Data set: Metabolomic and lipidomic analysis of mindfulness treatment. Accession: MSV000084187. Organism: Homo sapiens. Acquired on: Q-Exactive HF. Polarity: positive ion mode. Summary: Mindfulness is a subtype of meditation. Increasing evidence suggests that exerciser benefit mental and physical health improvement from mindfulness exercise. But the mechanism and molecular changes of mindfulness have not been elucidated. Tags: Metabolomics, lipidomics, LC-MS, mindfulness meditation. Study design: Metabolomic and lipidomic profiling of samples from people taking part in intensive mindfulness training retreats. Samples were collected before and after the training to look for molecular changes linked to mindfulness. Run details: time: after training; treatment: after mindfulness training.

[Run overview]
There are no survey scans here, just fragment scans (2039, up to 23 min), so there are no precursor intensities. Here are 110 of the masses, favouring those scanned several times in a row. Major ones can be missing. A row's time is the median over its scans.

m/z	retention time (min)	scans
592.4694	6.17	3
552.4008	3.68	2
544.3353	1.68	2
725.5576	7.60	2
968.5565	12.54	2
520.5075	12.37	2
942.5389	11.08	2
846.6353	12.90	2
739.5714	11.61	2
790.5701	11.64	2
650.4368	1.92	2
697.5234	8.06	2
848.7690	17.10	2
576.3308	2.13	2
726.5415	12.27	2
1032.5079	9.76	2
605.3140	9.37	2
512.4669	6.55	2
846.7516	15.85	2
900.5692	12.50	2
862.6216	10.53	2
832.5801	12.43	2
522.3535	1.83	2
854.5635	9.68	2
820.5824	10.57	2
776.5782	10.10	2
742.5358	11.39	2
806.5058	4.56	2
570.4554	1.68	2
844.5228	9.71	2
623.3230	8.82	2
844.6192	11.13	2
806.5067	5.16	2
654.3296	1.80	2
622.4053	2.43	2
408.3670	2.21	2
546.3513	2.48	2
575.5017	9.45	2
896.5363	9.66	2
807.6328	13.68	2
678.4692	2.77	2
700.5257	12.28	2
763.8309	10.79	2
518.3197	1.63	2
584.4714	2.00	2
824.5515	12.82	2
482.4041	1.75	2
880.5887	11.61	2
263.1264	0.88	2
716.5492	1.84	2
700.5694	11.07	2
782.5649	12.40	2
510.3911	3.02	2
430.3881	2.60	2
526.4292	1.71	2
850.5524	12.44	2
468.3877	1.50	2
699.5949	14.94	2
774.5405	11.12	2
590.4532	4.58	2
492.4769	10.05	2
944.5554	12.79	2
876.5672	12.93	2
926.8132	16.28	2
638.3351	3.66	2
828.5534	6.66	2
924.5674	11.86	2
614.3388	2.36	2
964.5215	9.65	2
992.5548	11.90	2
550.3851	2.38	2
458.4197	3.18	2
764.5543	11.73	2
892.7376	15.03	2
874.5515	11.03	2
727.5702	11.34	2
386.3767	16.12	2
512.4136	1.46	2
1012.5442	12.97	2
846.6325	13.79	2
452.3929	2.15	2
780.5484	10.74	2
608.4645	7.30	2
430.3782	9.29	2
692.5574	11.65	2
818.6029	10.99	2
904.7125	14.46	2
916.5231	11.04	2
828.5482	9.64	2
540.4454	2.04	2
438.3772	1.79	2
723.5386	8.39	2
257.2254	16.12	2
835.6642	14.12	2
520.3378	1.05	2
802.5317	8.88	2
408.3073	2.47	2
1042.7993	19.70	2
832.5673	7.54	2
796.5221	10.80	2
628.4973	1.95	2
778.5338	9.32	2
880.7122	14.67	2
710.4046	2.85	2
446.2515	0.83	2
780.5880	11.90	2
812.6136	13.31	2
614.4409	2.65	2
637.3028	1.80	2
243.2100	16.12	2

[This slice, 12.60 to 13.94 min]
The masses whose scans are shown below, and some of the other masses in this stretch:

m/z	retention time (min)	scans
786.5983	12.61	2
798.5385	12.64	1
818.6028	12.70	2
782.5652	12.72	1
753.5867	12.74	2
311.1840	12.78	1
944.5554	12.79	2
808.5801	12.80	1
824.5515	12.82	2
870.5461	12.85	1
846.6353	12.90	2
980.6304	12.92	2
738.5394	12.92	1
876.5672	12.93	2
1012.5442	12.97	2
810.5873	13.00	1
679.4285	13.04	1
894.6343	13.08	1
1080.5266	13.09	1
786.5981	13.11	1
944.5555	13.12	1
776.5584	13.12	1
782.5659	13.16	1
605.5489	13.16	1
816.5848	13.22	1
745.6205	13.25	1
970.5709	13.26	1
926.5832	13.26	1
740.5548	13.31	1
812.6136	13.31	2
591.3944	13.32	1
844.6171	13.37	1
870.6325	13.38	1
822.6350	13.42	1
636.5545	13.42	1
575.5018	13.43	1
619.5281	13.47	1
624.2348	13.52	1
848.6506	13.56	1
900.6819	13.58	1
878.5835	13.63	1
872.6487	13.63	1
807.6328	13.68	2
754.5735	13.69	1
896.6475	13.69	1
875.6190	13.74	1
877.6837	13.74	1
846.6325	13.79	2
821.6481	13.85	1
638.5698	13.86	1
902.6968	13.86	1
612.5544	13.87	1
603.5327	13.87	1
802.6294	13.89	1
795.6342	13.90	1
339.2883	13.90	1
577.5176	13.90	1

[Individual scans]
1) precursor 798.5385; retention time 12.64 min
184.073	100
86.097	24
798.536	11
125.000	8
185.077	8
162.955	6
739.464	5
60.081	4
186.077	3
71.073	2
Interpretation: Tentatively the lipid PC 34:1 (C42H82NO8P, [M+K]+). This ion alone may not settle the call. Confidence 0.62.
Peak assignments: m/z 86.097 C5H12N+; m/z 162.955 C2H5KO4P+; m/z 798.536 C42H82KNO8P+ (precursor)

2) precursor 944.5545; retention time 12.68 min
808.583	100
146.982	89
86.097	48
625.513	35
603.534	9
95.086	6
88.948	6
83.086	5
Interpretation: By mass alone: 95.086 C7H11+, 86.097 C5H12N+. Commonly read as 86.097 (leucine or isoleucine immonium), though other structures fit.

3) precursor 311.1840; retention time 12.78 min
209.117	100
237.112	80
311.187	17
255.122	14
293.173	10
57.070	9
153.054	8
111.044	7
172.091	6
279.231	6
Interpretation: Ion C17H27O5+, likely [M+H]+ of C17H26O5; structure open. Confidence 0.83.
Peak assignments: m/z 57.070 C4H9+; m/z 111.044 C6H7O2+; m/z 153.054 C8H9O3+; m/z 209.117 C12H17O3+; m/z 237.112 C13H17O4+ loss of C4H10O; m/z 255.122 C13H19O5+ loss of C4H8; m/z 311.187 C17H27O5+ (precursor)

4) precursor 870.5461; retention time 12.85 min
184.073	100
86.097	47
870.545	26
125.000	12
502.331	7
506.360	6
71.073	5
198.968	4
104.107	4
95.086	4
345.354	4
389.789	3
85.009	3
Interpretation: Tentative composition C46H81NO12P+. Confidence 0.76.
Peak assignments: m/z 86.097 C5H12N+; m/z 125.000 C2H6O4P+; m/z 184.073 C5H15NO4P+; m/z 502.331 C26H49NO6P+; m/z 506.360 C26H53NO6P+; m/z 870.545 C46H81NO12P+ (precursor)
Ranked candidates: 0.15 CCCCCC(O)C=CC1C(=O)CC(O)C1CCCCCCC(=O)OC(COC(=O)CCCCCCCCc1oc(CCC)c(C)c1C)COP(=O)(O)OCC[N+](C)(C)C as [M+H]+; 0.08 CCCCCC(O)C=CC1C(=O)CC(O)C1CCCCCCC(=O)OCC(COP(=O)(O)OCC[N+](C)(C)C)OC(=O)CCCCCCCCc1oc(CCC)c(C)c1C as [M+H]+; 0.03 CCC=CCC(C=CC1C2CC(OO2)C1CC=CCCCC(=O)OC(COC(=O)CCCCCCCC=CCCCCCCCC)COP(=O)([O-])OCC[N+](C)(C)C)OO as [M+H]+; 0.74 something else

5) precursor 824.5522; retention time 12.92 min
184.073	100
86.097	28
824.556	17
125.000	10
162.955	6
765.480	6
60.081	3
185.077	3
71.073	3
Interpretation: Tentative composition C47H80NNaO7P+. This ion alone may not settle the call. Confidence 0.52.
Peak assignments: m/z 86.097 C5H12N+; m/z 765.480 C44H71NaO7P+ loss of C3H9N; m/z 824.556 C47H80NNaO7P+ (precursor)

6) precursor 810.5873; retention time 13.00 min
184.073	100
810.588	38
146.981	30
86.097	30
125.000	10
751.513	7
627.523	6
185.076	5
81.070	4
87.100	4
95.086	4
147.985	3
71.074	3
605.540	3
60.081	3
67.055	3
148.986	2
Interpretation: Tentative composition C44H84NNaO8P+. The selected precursor is its M+2 isotope peak. Confidence 0.57.

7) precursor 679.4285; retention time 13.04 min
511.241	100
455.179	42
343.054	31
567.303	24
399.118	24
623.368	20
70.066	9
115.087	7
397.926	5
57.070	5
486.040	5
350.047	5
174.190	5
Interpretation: Losses from the precursor: C4H8 to 623.368. By mass alone: 115.087 C5H11N2O+, 70.066 C4H8N+, 57.070 C4H9+.

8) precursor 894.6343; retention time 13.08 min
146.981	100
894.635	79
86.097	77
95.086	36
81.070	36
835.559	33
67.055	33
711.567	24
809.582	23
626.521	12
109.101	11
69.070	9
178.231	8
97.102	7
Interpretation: By mass alone: 109.101 C8H13+, 97.102 C7H13+, 95.086 C7H11+, 86.097 C5H12N+, 81.070 C6H9+, 69.070 C5H9+, 67.055 C5H7+. Commonly read as 86.097 (leucine or isoleucine immonium), though other structures fit.

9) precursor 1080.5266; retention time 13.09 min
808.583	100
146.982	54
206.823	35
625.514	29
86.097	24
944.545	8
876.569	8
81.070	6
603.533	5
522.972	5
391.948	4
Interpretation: By mass alone: 86.097 C5H12N+, 81.070 C6H9+. Commonly read as 86.097 (leucine or isoleucine immonium), though other structures fit.

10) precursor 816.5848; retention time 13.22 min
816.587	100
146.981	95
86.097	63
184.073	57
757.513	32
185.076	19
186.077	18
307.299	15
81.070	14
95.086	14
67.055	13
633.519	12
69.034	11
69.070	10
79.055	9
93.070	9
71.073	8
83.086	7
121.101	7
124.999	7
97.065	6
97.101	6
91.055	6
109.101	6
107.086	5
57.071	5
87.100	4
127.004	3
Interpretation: Tentative composition C46H84NNaO7P+. Confidence 0.57.
Peak assignments: m/z 57.071 C4H9+; m/z 67.055 C5H7+; m/z 69.034 C4H5O+; m/z 69.070 C5H9+; m/z 79.055 C6H7+; m/z 81.070 C6H9+; m/z 83.086 C6H11+; m/z 86.097 C5H12N+; m/z 91.055 C7H7+; m/z 93.070 C7H9+; m/z 95.086 C7H11+; m/z 97.065 C6H9O+; m/z 97.101 C7H13+; m/z 107.086 C8H11+; m/z 109.101 C8H13+; m/z 121.101 C9H13+; m/z 146.981 C2H5NaO4P+; m/z 757.513 C43H75NaO7P+ loss of C3H9N; m/z 816.587 C46H84NNaO7P+ (precursor)

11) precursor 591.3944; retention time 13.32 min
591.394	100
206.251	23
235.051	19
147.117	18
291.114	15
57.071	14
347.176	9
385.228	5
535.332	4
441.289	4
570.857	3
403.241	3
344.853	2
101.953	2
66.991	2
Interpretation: Ion C38H56O3P+, likely [M+H]+ of C38H55O3P; structure open. Confidence 0.92. Class: Benzene and substituted derivatives.
Peak assignments: m/z 57.071 C4H9+; m/z 147.117 C11H15+; m/z 235.051 C12H12O3P+; m/z 291.114 C16H20O3P+; m/z 347.176 C20H28O3P+; m/z 403.241 C24H36O3P+; m/z 535.332 C34H48O3P+ loss of C4H8; m/z 591.394 C38H56O3P+ (precursor)
Ranked candidates for C38H55O3P [M+H]+: 0.21 (4-tert-butylphenyl) bis(2,4-ditert-butylphenyl) phosphite, CC(C)(C)c1ccc(OP(Oc2ccc(C(C)(C)C)cc2C(C)(C)C)Oc2ccc(C(C)(C)C)cc2C(C)(C)C)cc1; 0.05 CC(C)(C)c1cccc(OP(Oc2cccc(C(C)(C)C)c2)Oc2c(C(C)(C)C)cc(C(C)(C)C)cc2C(C)(C)C)c1; 0.74 something else

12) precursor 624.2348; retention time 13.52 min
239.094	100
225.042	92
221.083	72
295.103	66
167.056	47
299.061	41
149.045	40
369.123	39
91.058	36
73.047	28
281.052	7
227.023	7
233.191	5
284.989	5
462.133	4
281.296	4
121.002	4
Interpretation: Reads as siloxane background ion. Confidence 0.95.

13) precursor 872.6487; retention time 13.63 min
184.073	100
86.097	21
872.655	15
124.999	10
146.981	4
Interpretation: Tentative composition C50H92NNaO7P+. This ion alone may not settle the call. Confidence 0.85.
Peak assignments: m/z 86.097 C5H12N+; m/z 872.655 C50H92NNaO7P+ (precursor)

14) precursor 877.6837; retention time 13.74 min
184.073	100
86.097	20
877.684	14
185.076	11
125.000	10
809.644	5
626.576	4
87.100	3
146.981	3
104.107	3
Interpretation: Tentatively the lipid PC O-44:6 (C52H94NO7P, [M+H]+). The selected precursor is its M+1 isotope peak. Confidence 0.53.

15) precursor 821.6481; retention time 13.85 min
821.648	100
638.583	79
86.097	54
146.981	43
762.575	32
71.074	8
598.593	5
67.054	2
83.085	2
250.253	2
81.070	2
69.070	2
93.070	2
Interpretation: Ion C46H91N2NaO6P+, likely [M+Na]+ of C46H91N2O6P; structure open. Confidence 0.98.
Peak assignments: m/z 86.097 C5H12N+; m/z 146.981 C2H5NaO4P+; m/z 638.583 C41H77NNaO2+; m/z 762.575 C43H82NNaO6P+ loss of C3H9N; m/z 821.648 C46H91N2NaO6P+ (precursor)

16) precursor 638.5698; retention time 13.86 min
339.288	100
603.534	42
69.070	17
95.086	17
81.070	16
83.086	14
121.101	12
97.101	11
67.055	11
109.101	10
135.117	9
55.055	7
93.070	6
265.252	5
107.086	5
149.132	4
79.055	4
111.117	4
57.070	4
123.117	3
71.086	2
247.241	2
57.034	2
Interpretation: Lipid: DG 18:1_18:1 (C39H72O5, [M+NH4]+). Double-bond positions are not determined.
Peak assignments: m/z 55.055 C4H7+; m/z 67.055 C5H7+; m/z 69.070 C5H9+; m/z 79.055 C6H7+; m/z 81.070 C6H9+; m/z 83.086 C6H11+; m/z 93.070 C7H9+; m/z 95.086 C7H11+; m/z 97.101 C7H13+; m/z 107.086 C8H11+; m/z 109.101 C8H13+; m/z 121.101 C9H13+; m/z 135.117 C10H15+; m/z 149.132 C11H17+; m/z 265.252 C18H33O+; m/z 339.288 C21H39O3+; m/z 603.534 C39H71O4+ loss of H2O + NH3

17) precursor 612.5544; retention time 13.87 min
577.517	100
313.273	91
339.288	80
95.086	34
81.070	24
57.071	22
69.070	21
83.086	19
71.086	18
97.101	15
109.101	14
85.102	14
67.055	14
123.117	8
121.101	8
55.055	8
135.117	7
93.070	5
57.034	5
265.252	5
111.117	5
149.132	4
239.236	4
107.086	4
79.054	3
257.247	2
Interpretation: The fragments point to diacylglycerol: DG 16:0_18:1, C37H70O5, [M+NH4]+.
Peak assignments: m/z 55.055 C4H7+; m/z 57.034 C3H5O+; m/z 57.071 C4H9+; m/z 67.055 C5H7+; m/z 69.070 C5H9+; m/z 71.086 C5H11+; m/z 81.070 C6H9+; m/z 83.086 C6H11+; m/z 85.102 C6H13+; m/z 93.070 C7H9+; m/z 95.086 C7H11+; m/z 97.101 C7H13+; m/z 109.101 C8H13+; m/z 111.117 C8H15+; m/z 121.101 C9H13+; m/z 123.117 C9H15+; m/z 135.117 C10H15+; m/z 149.132 C11H17+; m/z 265.252 C18H33O+; m/z 313.273 C19H37O3+; m/z 339.288 C21H39O3+; m/z 577.517 C37H69O4+ loss of H2O + NH3

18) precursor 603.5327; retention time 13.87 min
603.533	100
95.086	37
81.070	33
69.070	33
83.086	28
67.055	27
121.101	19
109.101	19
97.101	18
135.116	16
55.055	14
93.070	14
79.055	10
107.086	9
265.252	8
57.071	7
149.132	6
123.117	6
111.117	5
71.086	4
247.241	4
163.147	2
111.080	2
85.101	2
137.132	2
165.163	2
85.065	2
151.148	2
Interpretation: Comes out with scan 16, and together they fit one molecule, C39H72O5, as [M+NH4]+ there and [M+H-H2O]+ here. So this ion is probably C39H71O4+.
Peak assignments: m/z 55.055 C4H7+; m/z 57.071 C4H9+; m/z 67.055 C5H7+; m/z 69.070 C5H9+; m/z 71.086 C5H11+; m/z 79.055 C6H7+; m/z 81.070 C6H9+; m/z 83.086 C6H11+; m/z 85.065 C5H9O+; m/z 85.101 C6H13+; m/z 93.070 C7H9+; m/z 95.086 C7H11+; m/z 97.101 C7H13+; m/z 107.086 C8H11+; m/z 109.101 C8H13+; m/z 111.080 C7H11O+; m/z 111.117 C8H15+; m/z 121.101 C9H13+; m/z 123.117 C9H15+; m/z 135.116 C10H15+; m/z 137.132 C10H17+; m/z 149.132 C11H17+; m/z 151.148 C11H19+; m/z 163.147 C12H19+; m/z 165.163 C12H21+; m/z 247.241 C18H31+; m/z 265.252 C18H33O+; m/z 603.533 C39H71O4+ (precursor)

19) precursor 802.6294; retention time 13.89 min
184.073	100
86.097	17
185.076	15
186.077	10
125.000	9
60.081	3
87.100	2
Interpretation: Lipid: PC 37:1 (C45H88NO8P, [M+H]+). Sum composition; the individual chains are not resolved.
Peak assignments: m/z 86.097 C5H12N+; m/z 125.000 C2H6O4P+; m/z 184.073 C5H15NO4P+

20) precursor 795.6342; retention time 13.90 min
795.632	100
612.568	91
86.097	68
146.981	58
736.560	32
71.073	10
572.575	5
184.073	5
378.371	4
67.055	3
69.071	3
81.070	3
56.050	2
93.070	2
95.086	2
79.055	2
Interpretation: Ion C44H89N2NaO6P+, likely [M+Na]+ of C44H89N2O6P; structure open. Confidence 0.94.
Peak assignments: m/z 86.097 C5H12N+; m/z 146.981 C2H5NaO4P+; m/z 612.568 C39H75NNaO2+; m/z 736.560 C41H80NNaO6P+ loss of C3H9N; m/z 795.632 C44H89N2NaO6P+ (precursor)

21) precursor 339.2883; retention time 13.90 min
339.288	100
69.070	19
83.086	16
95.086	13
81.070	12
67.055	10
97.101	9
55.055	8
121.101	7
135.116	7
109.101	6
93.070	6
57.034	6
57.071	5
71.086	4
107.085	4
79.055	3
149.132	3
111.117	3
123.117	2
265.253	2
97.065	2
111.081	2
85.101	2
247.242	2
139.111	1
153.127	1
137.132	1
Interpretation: Composition C21H39O3+; not identified further. Confidence 1.00. Class: Glycerolipids. May be an in-source fragment.
Peak assignments: m/z 55.055 C4H7+; m/z 57.034 C3H5O+; m/z 57.071 C4H9+; m/z 67.055 C5H7+; m/z 69.070 C5H9+; m/z 71.086 C5H11+; m/z 79.055 C6H7+; m/z 81.070 C6H9+; m/z 83.086 C6H11+; m/z 85.101 C6H13+; m/z 93.070 C7H9+; m/z 95.086 C7H11+; m/z 97.065 C6H9O+; m/z 97.101 C7H13+; m/z 107.085 C8H11+; m/z 109.101 C8H13+; m/z 111.081 C7H11O+; m/z 111.117 C8H15+; m/z 121.101 C9H13+; m/z 123.117 C9H15+; m/z 135.116 C10H15+; m/z 139.111 C9H15O+; m/z 149.132 C11H17+; m/z 153.127 C10H17O+; m/z 247.242 C18H31+ loss of C3H8O3; m/z 265.253 C18H33O+ loss of C3H6O2; m/z 339.288 C21H39O3+ (precursor)

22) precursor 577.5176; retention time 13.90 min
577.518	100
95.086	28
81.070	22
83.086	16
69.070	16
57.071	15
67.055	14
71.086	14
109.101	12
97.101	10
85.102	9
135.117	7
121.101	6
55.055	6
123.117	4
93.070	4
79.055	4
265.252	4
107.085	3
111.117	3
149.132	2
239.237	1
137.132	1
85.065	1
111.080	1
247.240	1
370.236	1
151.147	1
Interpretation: Elutes with scan 17, and the two masses fit one molecule, C37H70O5, as [M+NH4]+ there and [M+H-H2O]+ here. The ion is then C37H69O4+.
Peak assignments: m/z 55.055 C4H7+; m/z 57.071 C4H9+; m/z 67.055 C5H7+; m/z 69.070 C5H9+; m/z 71.086 C5H11+; m/z 79.055 C6H7+; m/z 81.070 C6H9+; m/z 83.086 C6H11+; m/z 85.102 C6H13+; m/z 93.070 C7H9+; m/z 95.086 C7H11+; m/z 97.101 C7H13+; m/z 107.085 C8H11+; m/z 109.101 C8H13+; m/z 111.117 C8H15+; m/z 121.101 C9H13+; m/z 123.117 C9H15+; m/z 135.117 C10H15+; m/z 149.132 C11H17+; m/z 239.237 C16H31O+; m/z 265.252 C18H33O+; m/z 577.518 C37H69O4+ (precursor)

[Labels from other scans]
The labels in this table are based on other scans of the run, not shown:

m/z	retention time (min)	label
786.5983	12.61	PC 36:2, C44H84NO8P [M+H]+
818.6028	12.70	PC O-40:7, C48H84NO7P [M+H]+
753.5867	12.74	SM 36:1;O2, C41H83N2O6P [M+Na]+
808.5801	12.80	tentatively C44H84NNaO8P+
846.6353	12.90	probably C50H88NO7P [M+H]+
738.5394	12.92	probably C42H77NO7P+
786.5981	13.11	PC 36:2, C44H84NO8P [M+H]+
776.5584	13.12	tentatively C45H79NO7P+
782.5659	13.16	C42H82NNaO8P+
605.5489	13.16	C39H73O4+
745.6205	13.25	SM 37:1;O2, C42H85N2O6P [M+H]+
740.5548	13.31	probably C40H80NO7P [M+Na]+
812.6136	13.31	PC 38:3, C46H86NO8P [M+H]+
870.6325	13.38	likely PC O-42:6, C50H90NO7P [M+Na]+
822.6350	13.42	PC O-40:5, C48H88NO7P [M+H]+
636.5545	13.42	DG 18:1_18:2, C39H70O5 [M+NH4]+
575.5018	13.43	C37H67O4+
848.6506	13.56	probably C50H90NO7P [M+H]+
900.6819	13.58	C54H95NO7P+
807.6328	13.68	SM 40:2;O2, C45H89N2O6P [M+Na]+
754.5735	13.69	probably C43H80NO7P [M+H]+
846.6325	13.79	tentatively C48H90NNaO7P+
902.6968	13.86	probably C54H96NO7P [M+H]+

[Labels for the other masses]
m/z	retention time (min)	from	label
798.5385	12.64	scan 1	tentatively PC 34:1, C42H82NO8P [M+K]+
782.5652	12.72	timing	probably [M+Na]+ of the molecule that gives 798.5385 (tentatively PC 34:1)
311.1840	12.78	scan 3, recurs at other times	probably C17H26O5 [M+H]+ (perhaps background, or a peak's tail)
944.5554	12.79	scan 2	unlabelled
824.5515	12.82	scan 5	tentatively C47H80NNaO7P+
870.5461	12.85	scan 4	tentatively C46H81NO12P+
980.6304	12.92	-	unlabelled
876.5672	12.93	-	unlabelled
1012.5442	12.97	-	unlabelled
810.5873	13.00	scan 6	perhaps an isotope peak of C44H84NNaO8P+
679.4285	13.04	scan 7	unlabelled
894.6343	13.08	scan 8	unlabelled
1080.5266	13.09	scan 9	unlabelled
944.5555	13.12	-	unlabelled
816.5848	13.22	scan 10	tentatively C46H84NNaO7P+
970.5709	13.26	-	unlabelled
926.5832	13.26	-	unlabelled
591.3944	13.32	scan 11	probably C38H55O3P [M+H]+
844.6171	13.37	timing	probably [M+Na]+ of the molecule that gives 822.6350 (PC O-40:5)
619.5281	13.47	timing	probably [M+H]+ of the molecule that gives 636.5545 (DG 18:1_18:2)
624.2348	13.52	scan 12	probably a siloxane background ion
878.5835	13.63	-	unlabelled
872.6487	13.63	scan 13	tentatively C50H92NNaO7P+
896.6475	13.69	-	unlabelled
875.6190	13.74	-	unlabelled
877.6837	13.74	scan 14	perhaps an isotope peak of C52H95NO7P+
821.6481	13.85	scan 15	probably C46H91N2O6P [M+Na]+
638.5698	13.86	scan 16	DG 18:1_18:1, C39H72O5 [M+NH4]+
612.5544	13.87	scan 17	DG 16:0_18:1, C37H70O5 [M+NH4]+
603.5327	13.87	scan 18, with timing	probably [M+H-H2O]+ of the molecule that gives 638.5698 (DG 18:1_18:1)
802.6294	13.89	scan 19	PC 37:1, C45H88NO8P [M+H]+
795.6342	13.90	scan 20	probably C44H89N2O6P [M+Na]+
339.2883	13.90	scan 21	C21H39O3+
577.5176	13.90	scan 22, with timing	probably [M+H-H2O]+ of the molecule that gives 612.5544 (DG 16:0_18:1)

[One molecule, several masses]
- At 12.64 min, 2 masses probably come from one molecule, tentatively PC 34:1 (C42H82NO8P): 798.5385 [M+K]+ and 782.5652 [M+Na]+.
- At 13.42 min, 2 masses probably come from one molecule, PC O-40:5 (C48H88NO7P): 822.6350 [M+H]+ and 844.6171 [M+Na]+.
- At 13.42 min, 2 masses probably come from one molecule, DG 18:1_18:2 (C39H70O5): 636.5545 [M+NH4]+ and 619.5281 [M+H]+.
- At 13.86 min, 2 masses probably come from one molecule, DG 18:1_18:1 (C39H72O5): 638.5698 [M+NH4]+ and 603.5327 [M+H-H2O]+.
- At 13.87 min, 2 masses probably come from one molecule, DG 16:0_18:1 (C37H70O5): 612.5544 [M+NH4]+ and 577.5176 [M+H-H2O]+.